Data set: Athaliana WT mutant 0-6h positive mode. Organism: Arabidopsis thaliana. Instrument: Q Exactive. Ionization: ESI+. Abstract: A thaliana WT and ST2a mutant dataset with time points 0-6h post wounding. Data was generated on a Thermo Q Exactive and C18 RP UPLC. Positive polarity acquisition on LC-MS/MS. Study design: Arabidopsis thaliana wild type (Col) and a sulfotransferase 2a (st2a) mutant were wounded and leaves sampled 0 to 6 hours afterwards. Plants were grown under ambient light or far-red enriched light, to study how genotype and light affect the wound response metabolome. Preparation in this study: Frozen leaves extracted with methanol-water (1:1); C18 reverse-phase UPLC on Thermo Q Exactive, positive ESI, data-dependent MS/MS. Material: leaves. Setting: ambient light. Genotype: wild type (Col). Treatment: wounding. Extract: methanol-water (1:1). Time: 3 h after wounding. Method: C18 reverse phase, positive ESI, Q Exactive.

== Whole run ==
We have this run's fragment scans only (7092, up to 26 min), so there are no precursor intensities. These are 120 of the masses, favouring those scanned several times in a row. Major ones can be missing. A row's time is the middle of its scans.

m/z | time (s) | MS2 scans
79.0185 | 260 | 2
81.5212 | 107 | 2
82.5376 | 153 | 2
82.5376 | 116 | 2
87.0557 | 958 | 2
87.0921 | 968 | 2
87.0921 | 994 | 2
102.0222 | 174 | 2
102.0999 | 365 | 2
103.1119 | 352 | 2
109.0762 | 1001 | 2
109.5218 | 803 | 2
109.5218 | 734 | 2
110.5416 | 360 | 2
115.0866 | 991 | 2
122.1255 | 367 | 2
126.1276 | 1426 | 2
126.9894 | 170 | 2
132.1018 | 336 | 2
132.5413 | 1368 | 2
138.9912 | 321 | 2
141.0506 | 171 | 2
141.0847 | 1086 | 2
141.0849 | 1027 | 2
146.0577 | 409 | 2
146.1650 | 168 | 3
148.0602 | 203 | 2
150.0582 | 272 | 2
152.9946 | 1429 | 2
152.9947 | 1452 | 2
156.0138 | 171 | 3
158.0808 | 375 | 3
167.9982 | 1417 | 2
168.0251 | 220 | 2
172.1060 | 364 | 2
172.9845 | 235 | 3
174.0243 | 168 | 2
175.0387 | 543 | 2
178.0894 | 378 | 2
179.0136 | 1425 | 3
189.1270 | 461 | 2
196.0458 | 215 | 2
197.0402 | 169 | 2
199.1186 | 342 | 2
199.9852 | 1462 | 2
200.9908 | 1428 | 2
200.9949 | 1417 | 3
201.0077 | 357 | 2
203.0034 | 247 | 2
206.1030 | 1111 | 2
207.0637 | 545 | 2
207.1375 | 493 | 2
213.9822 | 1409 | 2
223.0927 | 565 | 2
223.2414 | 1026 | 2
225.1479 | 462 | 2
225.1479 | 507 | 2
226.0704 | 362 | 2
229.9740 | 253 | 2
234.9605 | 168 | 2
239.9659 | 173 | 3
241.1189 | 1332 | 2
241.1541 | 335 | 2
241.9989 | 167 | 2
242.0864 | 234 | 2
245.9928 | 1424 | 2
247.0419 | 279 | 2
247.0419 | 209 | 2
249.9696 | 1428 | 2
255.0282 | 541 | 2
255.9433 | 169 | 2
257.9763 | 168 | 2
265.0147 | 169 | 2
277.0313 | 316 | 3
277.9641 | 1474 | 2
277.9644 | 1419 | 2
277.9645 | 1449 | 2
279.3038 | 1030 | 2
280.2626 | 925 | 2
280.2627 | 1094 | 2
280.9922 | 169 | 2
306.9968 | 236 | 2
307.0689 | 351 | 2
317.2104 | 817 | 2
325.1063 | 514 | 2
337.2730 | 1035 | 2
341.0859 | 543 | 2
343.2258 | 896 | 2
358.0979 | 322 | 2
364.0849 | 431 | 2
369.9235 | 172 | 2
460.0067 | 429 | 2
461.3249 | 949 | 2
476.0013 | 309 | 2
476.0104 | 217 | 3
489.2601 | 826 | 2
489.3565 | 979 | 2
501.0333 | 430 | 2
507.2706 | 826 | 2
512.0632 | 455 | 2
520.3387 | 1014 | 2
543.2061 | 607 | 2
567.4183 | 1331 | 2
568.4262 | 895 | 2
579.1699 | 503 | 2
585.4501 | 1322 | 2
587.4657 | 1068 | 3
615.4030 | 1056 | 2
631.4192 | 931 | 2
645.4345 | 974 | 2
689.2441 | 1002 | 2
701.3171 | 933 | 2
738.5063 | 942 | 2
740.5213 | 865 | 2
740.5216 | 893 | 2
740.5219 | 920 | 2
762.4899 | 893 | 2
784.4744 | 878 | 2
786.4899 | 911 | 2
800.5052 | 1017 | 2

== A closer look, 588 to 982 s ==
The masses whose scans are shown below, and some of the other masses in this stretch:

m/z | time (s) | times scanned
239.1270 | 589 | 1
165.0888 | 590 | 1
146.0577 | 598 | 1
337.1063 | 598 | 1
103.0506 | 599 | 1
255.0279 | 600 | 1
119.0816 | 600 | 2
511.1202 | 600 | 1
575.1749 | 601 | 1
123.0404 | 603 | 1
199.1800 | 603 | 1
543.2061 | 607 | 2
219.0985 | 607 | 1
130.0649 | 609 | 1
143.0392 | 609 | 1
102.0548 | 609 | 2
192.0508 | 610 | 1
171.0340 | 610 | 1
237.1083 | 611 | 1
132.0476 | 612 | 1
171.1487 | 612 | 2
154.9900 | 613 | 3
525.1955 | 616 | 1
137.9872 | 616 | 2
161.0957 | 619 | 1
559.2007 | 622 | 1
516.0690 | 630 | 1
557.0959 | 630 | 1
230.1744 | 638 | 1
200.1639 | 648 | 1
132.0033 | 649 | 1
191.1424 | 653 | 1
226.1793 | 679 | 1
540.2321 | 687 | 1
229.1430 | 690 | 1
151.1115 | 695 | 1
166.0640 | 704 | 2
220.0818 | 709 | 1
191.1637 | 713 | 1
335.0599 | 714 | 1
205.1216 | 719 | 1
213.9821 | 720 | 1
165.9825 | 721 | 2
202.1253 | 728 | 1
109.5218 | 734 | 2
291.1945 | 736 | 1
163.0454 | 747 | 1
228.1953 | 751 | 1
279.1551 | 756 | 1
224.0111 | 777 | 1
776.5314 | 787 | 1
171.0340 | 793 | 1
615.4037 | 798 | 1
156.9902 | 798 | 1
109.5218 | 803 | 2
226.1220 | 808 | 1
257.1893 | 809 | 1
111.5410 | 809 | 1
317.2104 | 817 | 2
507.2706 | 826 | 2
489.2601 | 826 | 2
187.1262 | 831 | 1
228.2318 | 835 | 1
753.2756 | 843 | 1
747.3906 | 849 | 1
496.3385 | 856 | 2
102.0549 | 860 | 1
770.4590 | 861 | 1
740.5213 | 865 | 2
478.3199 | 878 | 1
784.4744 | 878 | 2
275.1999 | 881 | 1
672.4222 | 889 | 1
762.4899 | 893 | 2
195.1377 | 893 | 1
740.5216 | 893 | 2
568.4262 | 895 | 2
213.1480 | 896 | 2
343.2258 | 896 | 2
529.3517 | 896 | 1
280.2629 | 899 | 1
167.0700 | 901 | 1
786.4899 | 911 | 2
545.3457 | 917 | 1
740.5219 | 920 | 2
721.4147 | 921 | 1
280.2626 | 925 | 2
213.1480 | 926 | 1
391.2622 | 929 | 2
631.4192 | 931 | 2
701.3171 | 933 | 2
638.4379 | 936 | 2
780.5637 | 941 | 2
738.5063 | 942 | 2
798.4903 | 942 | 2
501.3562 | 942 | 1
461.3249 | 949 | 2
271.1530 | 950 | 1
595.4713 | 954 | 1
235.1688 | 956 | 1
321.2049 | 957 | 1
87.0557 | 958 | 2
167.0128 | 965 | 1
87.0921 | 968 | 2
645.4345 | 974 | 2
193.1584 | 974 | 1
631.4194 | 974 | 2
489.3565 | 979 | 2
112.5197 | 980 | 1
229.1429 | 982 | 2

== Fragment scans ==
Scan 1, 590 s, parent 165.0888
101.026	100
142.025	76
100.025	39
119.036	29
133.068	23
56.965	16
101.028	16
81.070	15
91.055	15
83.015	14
Small ions: 119.036 C5H3N4+, 91.055 C7H7+, 81.070 C6H9+.

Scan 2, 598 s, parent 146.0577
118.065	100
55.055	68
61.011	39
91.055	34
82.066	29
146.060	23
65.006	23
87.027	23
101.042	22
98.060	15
Small ions: 98.060 C5H8NO+, 91.055 C7H7+, 82.066 C5H8N+, 55.055 C4H7+.

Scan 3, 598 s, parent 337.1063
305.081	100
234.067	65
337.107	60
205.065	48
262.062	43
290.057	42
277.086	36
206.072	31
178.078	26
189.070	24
Composition C20H17O5+; not identified further. Confidence 1.00.
Assigned peaks: 337.107 = C20H17O5+ precursor; 290.057 = C18H10O4+•; 277.086 = C18H13O3+; 234.067 = C16H10O2+•; 206.072 = C15H10O+•; 205.065 = C15H9O+; 189.070 = C15H9+; 178.078 = C14H10+•

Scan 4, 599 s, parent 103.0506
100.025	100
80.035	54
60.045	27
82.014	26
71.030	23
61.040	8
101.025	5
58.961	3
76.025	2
Neutral losses: HNCO to 60.045. Small ions: 60.045 C2H6NO+.

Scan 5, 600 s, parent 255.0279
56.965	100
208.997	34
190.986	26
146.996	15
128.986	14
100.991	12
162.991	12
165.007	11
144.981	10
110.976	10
Likely calcium adduct ion: CaC8H11N2O5+. Confidence 0.84.

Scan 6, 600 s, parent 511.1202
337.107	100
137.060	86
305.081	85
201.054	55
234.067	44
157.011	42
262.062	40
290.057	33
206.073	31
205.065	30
[M+Na]+ of C24H24O11; a weak lead is COc1cc(C2Oc3c(OC)cc(C=CC(=O)OC(CC(=O)O)C(=O)O)cc3C2CO)ccc1O or something close to it. Confidence 0.52. Class: 2-arylbenzofuran flavonoids.
Assigned peaks: 337.107 = C18H18NaO5+; 290.057 = C18H10O4+•; 262.062 = C15H11NaO3+•; 206.073 = C15H10O+•; 205.065 = C15H9O+; 201.054 = C12H9O3+; 157.011 = C4H6NaO5+; 137.060 = C8H9O2+
Structure candidates for C24H24O11 [M+Na]+, most likely first: COc1cc(C2Oc3c(OC)cc(C=CC(=O)OC(CC(=O)O)C(=O)O)cc3C2CO)ccc1O, p=44%; something else, p=56%

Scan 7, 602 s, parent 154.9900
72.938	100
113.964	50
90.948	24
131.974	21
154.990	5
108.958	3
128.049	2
Likely inorganic or metal-containing ion. Confidence 0.80.

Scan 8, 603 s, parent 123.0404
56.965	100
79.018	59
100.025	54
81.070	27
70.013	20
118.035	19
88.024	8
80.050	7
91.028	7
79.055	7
Unassigned.

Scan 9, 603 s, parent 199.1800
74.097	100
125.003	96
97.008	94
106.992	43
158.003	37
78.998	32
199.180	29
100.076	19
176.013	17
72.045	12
C11H23N2O+; most likely C11H22N2O as [M+H]+. No structure assigned. Much of the strong signal is not assigned to this ion.

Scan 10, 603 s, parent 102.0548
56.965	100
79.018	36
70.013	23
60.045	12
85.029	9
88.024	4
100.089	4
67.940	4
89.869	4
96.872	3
Best ion formula, uncertain: C4H8NO2+. Much of the strong signal is not assigned to this ion.

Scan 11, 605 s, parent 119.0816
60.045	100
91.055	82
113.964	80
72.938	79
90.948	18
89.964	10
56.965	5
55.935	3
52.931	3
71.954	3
Best ion formula, uncertain: C4H11N2O2+. Much of the strong signal is not assigned to this ion.

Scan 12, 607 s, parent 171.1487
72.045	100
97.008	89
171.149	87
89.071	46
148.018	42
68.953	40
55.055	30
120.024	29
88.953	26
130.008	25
[M+H]+ of C9H18N2O; best candidate, uncertain: 3-Cyclohexyl-1,1-dimethylurea, CN(C)C(=O)NC1CCCCC1.

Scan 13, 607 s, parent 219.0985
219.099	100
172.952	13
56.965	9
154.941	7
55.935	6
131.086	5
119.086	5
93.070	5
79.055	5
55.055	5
Composition C11H16NaO3+; not identified further. Another ion of the same compound would help confirm this.

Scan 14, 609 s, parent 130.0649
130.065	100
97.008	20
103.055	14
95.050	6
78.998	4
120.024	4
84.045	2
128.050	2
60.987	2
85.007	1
Composition C9H8N+; not identified further.

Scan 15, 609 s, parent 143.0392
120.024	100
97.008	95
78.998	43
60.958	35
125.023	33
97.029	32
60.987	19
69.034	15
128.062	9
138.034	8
Small ions: 69.034 C4H5O+.

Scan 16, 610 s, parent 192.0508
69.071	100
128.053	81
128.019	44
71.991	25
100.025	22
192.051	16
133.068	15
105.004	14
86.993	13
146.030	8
[M+H]+ of C7H13NOS2; a weak lead is 1-isothiocyanato-5-(methylsulfinyl)pentane, C[S+]([O-])CCCCCN=C=S or something close to it. Confidence 0.52. Class: Sulfoxides.
Assigned peaks: 192.051 = C7H14NOS2+ precursor; 133.068 = C6H13OS+; 128.053 = C6H10NS+; 71.991 = C2H2NS+; 69.071 = C5H9+
Structure candidates for C7H13NOS2 [M+H]+, most likely first: 1-isothiocyanato-5-(methylsulfinyl)pentane, C[S+]([O-])CCCCCN=C=S, p=46%; something else, p=54%

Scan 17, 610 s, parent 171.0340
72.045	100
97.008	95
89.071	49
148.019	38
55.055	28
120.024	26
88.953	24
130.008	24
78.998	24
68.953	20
Small ions: 55.055 C4H7+.

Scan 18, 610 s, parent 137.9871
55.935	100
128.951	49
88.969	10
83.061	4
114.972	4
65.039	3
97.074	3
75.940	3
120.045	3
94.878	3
Likely inorganic or metal-containing ion. Confidence 0.80.

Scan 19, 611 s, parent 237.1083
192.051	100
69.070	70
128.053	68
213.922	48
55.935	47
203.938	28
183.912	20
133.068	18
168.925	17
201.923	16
Best ion formula, uncertain: C9H21N2OS2+. Another ion of the same compound would help confirm this. Confidence 0.87.
Assigned peaks: 192.051 = C7H14NOS2+; 133.068 = C6H13OS+; 128.053 = C6H10NS+; 69.070 = C5H9+

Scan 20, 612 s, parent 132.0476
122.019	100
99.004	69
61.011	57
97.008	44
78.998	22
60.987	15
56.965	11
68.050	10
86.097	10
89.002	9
Best ion formula, uncertain: C5H10NOS+. The call may need more than this one scan. Much of the strong signal is not assigned to this ion.

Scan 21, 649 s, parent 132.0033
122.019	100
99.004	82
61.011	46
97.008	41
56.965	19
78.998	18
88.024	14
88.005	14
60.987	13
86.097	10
Not annotated.

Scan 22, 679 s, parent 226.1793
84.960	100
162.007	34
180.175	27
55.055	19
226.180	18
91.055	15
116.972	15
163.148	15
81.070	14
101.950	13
Best ion formula, uncertain: C13H24NO2+. Much of the strong signal is not assigned to this ion.

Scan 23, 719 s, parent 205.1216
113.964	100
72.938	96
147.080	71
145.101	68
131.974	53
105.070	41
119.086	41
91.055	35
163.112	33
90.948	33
Composition C13H17O2+; not identified further. Confidence 0.98.
Assigned peaks: 163.112 = C11H15O+; 147.080 = C10H11O+; 145.101 = C11H13+; 119.086 = C9H11+; 105.070 = C8H9+; 91.055 = C7H7+

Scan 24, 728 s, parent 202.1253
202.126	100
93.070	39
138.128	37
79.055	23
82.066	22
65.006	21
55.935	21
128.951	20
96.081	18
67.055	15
[M+H]+ of C10H19NOS; best candidate, uncertain: 9-methanesulfinylnonanenitrile, C[S+]([O-])CCCCCCCCC#N. Confidence 0.64. Class: Sulfoxides.
Assigned peaks: 202.126 = C10H20NOS+ precursor; 138.128 = C9H16N+; 96.081 = C6H10N+; 93.070 = C7H9+; 82.066 = C5H8N+; 79.055 = C6H7+; 67.055 = C5H7+; 65.006 = CH5OS+
Structure candidates for C10H19NOS [M+H]+, most likely first: 9-methanesulfinylnonanenitrile, C[S+]([O-])CCCCCCCCC#N, p=64%; something else, p=36%

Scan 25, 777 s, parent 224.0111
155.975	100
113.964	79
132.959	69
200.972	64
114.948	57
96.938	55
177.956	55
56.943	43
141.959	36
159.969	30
Likely inorganic or metal-containing ion. Confidence 0.80.

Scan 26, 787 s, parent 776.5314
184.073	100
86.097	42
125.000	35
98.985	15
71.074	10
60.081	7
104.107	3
Small ions: 86.097 C5H12N+, 60.081 C3H10N+.

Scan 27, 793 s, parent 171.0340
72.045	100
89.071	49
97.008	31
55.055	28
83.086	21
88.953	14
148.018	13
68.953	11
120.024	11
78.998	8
Small ions: 55.055 C4H7+.

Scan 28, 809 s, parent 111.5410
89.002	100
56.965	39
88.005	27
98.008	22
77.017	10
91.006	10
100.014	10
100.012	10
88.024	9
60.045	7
No annotation.

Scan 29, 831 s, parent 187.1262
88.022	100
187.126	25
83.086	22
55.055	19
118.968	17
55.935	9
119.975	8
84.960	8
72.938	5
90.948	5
[M+H]+ of C9H18N2S; a weak lead is 3-cyclohexyl-1,1-dimethylthiourea, CN(C)C(=S)NC1CCCCC1 or something close to it. Confidence 0.52.
Assigned peaks: 187.126 = C9H19N2S+ precursor; 88.022 = C3H6NS+; 83.086 = C6H11+; 55.055 = C4H7+
Structure candidates for C9H18N2S [M+H]+, most likely first: 3-cyclohexyl-1,1-dimethylthiourea, CN(C)C(=S)NC1CCCCC1, p=41%; something else, p=59%

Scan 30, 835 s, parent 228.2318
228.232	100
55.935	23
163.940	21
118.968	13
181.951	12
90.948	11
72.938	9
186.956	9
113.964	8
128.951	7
Best ion formula, uncertain: C14H30NO+. The call may need more than this one scan.

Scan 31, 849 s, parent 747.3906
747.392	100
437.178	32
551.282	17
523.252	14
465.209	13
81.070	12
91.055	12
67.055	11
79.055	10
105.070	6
Best ion formula, uncertain: C38H60NaO13+. Confidence 0.58.
Assigned peaks: 747.392 = C38H60NaO13+ precursor; 523.252 = C25H40NaO10+; 465.209 = C22H34NaO9+; 437.178 = C20H30NaO9+; 105.070 = C8H9+; 91.055 = C7H7+; 81.070 = C6H9+; 79.055 = C6H7+; 67.055 = C5H7+
Structure candidates for C38H60O13 [M+Na]+, most likely first: CCCCCCC(=O)OC1C(=CC(=O)OC)CC2CC(C(C)O)OC(=O)CC(O)CC3CCCC(CC4CCOC(C=CC(C)(C)C1(O)O2)O4)O3, p=21%; CCCCCCCC(=O)OC1C(=CC(=O)OC)CC2CC(CO)OC(=O)CCC(O)C3CCCC(CC4CCOC(C=CC(C)(C)C1(O)O2)O4)O3, p=10%; CCCCCCCC(=O)OC1C(=CC(=O)OC)CC2CC(C(C)O)OC(=O)CC(O)CC3CCCC(CC4CCOC(C=CC(C)C1(O)O2)O4)O3, p=5%; CCCCCCCC(=O)OC1C(C(=O)OC)=CC2CC(C(C)O)OC(=O)CC(O)CC3CCCC(CC4CCOC(C=CC(C)(C)C1(O)O2)O4)O3, p=4%; C=C1CC(O)CCOCCC2CC(CC=O)OC(C=CC(C)(C)C3(O)OC(CC(=CC(=O)OC)C3OC(=O)CCCCCCC)CC(CO)O1)O2, p=4%; something else, p=56%

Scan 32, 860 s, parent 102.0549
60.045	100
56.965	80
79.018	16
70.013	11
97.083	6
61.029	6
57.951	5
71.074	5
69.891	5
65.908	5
Composition C4H8NO2+; not identified further. Much of the strong signal is not assigned to this ion.

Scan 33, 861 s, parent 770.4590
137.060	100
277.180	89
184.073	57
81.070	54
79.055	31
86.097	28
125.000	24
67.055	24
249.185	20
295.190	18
Small ions: 86.097 C5H12N+, 81.070 C6H9+, 79.055 C6H7+, 67.055 C5H7+.

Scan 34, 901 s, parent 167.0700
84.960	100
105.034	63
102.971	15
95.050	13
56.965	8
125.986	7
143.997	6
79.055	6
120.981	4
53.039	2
Composition C9H11O3+; not identified further. Much of the strong signal is not assigned to this ion.

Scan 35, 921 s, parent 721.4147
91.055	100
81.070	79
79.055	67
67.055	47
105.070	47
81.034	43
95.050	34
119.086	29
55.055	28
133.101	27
C39H61O12+; most likely C39H60O12 as [M+H]+. No structure assigned. Confidence 0.71.
Assigned peaks: 133.101 = C10H13+; 119.086 = C9H11+; 105.070 = C8H9+; 95.050 = C6H7O+; 91.055 = C7H7+; 81.070 = C6H9+; 81.034 = C5H5O+; 79.055 = C6H7+; 67.055 = C5H7+; 55.055 = C4H7+

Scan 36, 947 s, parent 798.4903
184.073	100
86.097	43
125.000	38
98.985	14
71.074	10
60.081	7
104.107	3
Best ion formula, uncertain: C42H73NO11P+. Confidence 0.76. Class: Glycerophospholipids.
Assigned peaks: 184.073 = C5H15NO4P+; 125.000 = C2H6O4P+; 98.985 = H4O4P+; 86.097 = C5H12N+; 60.081 = C3H10N+

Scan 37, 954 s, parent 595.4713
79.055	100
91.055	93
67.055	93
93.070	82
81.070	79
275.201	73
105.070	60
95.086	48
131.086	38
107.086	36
Best ion formula, uncertain: C39H63O4+.
Assigned peaks: 275.201 = C18H27O2+; 131.086 = C10H11+; 107.086 = C8H11+; 105.070 = C8H9+; 95.086 = C7H11+; 93.070 = C7H9+; 91.055 = C7H7+; 81.070 = C6H9+; 79.055 = C6H7+; 67.055 = C5H7+

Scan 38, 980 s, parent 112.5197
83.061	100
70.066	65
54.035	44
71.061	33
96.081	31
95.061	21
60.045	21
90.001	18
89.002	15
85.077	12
No annotation.

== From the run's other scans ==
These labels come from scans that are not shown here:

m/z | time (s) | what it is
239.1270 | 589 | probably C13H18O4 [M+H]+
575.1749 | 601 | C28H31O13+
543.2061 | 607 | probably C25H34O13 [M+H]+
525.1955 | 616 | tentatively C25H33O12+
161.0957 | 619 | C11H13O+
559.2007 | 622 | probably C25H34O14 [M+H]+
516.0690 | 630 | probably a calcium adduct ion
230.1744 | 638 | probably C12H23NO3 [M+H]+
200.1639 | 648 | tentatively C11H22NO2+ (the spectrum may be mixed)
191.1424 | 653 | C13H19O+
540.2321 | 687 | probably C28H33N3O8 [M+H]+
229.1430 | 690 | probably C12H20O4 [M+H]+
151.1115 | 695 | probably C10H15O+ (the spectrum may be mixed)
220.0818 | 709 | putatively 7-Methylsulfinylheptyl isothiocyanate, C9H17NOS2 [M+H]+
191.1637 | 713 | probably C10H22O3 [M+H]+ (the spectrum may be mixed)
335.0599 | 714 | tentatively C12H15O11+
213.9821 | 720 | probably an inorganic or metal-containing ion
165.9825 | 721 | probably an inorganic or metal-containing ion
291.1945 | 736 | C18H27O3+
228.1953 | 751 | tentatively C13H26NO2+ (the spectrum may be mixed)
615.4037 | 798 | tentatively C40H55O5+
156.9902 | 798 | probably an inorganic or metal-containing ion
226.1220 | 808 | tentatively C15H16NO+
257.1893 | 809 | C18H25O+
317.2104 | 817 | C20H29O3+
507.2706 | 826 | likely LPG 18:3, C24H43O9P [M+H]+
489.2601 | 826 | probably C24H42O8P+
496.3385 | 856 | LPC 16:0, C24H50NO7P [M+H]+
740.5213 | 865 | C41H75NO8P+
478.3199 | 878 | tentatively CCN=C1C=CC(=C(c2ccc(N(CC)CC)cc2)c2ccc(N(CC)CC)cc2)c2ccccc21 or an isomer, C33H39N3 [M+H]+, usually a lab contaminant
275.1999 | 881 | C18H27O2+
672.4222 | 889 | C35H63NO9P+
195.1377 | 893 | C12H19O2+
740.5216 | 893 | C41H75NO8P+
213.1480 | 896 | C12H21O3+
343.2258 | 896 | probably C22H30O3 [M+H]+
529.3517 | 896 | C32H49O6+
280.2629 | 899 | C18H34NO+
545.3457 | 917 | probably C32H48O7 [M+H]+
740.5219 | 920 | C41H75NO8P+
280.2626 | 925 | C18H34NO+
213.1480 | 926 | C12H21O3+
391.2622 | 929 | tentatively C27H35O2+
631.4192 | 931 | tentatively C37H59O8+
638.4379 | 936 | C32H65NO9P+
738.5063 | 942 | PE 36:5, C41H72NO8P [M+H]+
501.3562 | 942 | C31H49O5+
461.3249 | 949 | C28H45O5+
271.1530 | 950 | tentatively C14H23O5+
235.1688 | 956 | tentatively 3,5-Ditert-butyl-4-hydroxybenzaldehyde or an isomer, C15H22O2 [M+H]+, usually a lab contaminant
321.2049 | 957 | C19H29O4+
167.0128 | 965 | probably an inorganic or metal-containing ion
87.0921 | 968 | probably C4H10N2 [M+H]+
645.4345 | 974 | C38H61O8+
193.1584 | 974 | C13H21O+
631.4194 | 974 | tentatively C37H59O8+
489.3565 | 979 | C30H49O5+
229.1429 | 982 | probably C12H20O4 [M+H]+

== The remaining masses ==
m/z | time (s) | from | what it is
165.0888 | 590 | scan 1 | unlabelled
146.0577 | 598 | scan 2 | unlabelled
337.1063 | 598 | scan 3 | C20H17O5+
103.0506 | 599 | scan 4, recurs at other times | unlabelled (perhaps background, or a peak's tail)
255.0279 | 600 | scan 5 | probably a calcium adduct ion
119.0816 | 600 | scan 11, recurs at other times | tentatively C4H11N2O2+ (the spectrum may be mixed) (perhaps background, or a peak's tail)
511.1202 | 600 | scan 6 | tentatively COc1cc(C2Oc3c(OC)cc(C=CC(=O)OC(CC(=O)O)C(=O)O)cc3C2CO)ccc1O or an isomer, C24H24O11 [M+Na]+
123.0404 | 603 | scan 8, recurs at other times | unlabelled (perhaps background, or a peak's tail)
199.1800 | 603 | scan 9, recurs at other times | probably C11H22N2O [M+H]+ (the spectrum may be mixed) (perhaps background, or a peak's tail)
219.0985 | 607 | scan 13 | probably C11H16NaO3+
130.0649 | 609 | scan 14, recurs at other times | probably C9H8N+ (perhaps background, or a peak's tail)
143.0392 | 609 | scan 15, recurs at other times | unlabelled (perhaps background, or a peak's tail)
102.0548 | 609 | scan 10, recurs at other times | tentatively C4H8NO2+ (the spectrum may be mixed) (perhaps background, or a peak's tail)
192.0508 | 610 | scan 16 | tentatively 1-isothiocyanato-5-(methylsulfinyl)pentane or an isomer, C7H13NOS2 [M+H]+
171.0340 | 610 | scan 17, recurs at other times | unlabelled (perhaps background, or a peak's tail)
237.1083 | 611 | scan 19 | tentatively C9H21N2OS2+
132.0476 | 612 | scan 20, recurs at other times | tentatively C5H10NOS+ (the spectrum may be mixed) (perhaps background, or a peak's tail)
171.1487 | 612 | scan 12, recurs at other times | tentatively 3-Cyclohexyl-1,1-dimethylurea, C9H18N2O [M+H]+ (perhaps background, or a peak's tail)
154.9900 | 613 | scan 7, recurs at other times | probably an inorganic or metal-containing ion (perhaps background, or a peak's tail)
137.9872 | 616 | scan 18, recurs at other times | probably an inorganic or metal-containing ion (perhaps background, or a peak's tail)
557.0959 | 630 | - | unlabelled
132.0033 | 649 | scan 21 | unlabelled
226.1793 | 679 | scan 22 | tentatively C13H24NO2+ (the spectrum may be mixed)
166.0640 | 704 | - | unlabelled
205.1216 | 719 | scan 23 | C13H17O2+
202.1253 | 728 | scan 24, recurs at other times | tentatively 9-methanesulfinylnonanenitrile, C10H19NOS [M+H]+ (perhaps background, or a peak's tail)
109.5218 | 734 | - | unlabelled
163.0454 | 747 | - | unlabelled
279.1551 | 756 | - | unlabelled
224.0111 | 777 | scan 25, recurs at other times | probably an inorganic or metal-containing ion (perhaps background, or a peak's tail)
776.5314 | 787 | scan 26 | unlabelled
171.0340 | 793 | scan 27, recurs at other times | unlabelled (perhaps background, or a peak's tail)
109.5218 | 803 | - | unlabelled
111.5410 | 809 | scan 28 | unlabelled
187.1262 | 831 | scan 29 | tentatively 3-cyclohexyl-1,1-dimethylthiourea or an isomer, C9H18N2S [M+H]+
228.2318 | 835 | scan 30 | tentatively C14H30NO+
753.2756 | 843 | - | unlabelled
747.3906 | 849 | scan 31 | tentatively C38H60NaO13+
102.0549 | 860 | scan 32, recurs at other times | probably C4H8NO2+ (the spectrum may be mixed) (perhaps background, or a peak's tail)
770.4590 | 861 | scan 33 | unlabelled
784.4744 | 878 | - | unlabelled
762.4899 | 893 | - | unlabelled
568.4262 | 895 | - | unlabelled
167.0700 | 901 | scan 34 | probably C9H11O3+ (the spectrum may be mixed)
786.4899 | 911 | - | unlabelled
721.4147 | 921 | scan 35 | probably C39H60O12 [M+H]+
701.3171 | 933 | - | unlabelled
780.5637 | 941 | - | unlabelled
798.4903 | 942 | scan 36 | tentatively C42H73NO11P+
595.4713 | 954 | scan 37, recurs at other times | tentatively C39H63O4+ (perhaps background, or a peak's tail)
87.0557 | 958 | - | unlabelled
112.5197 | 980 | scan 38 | unlabelled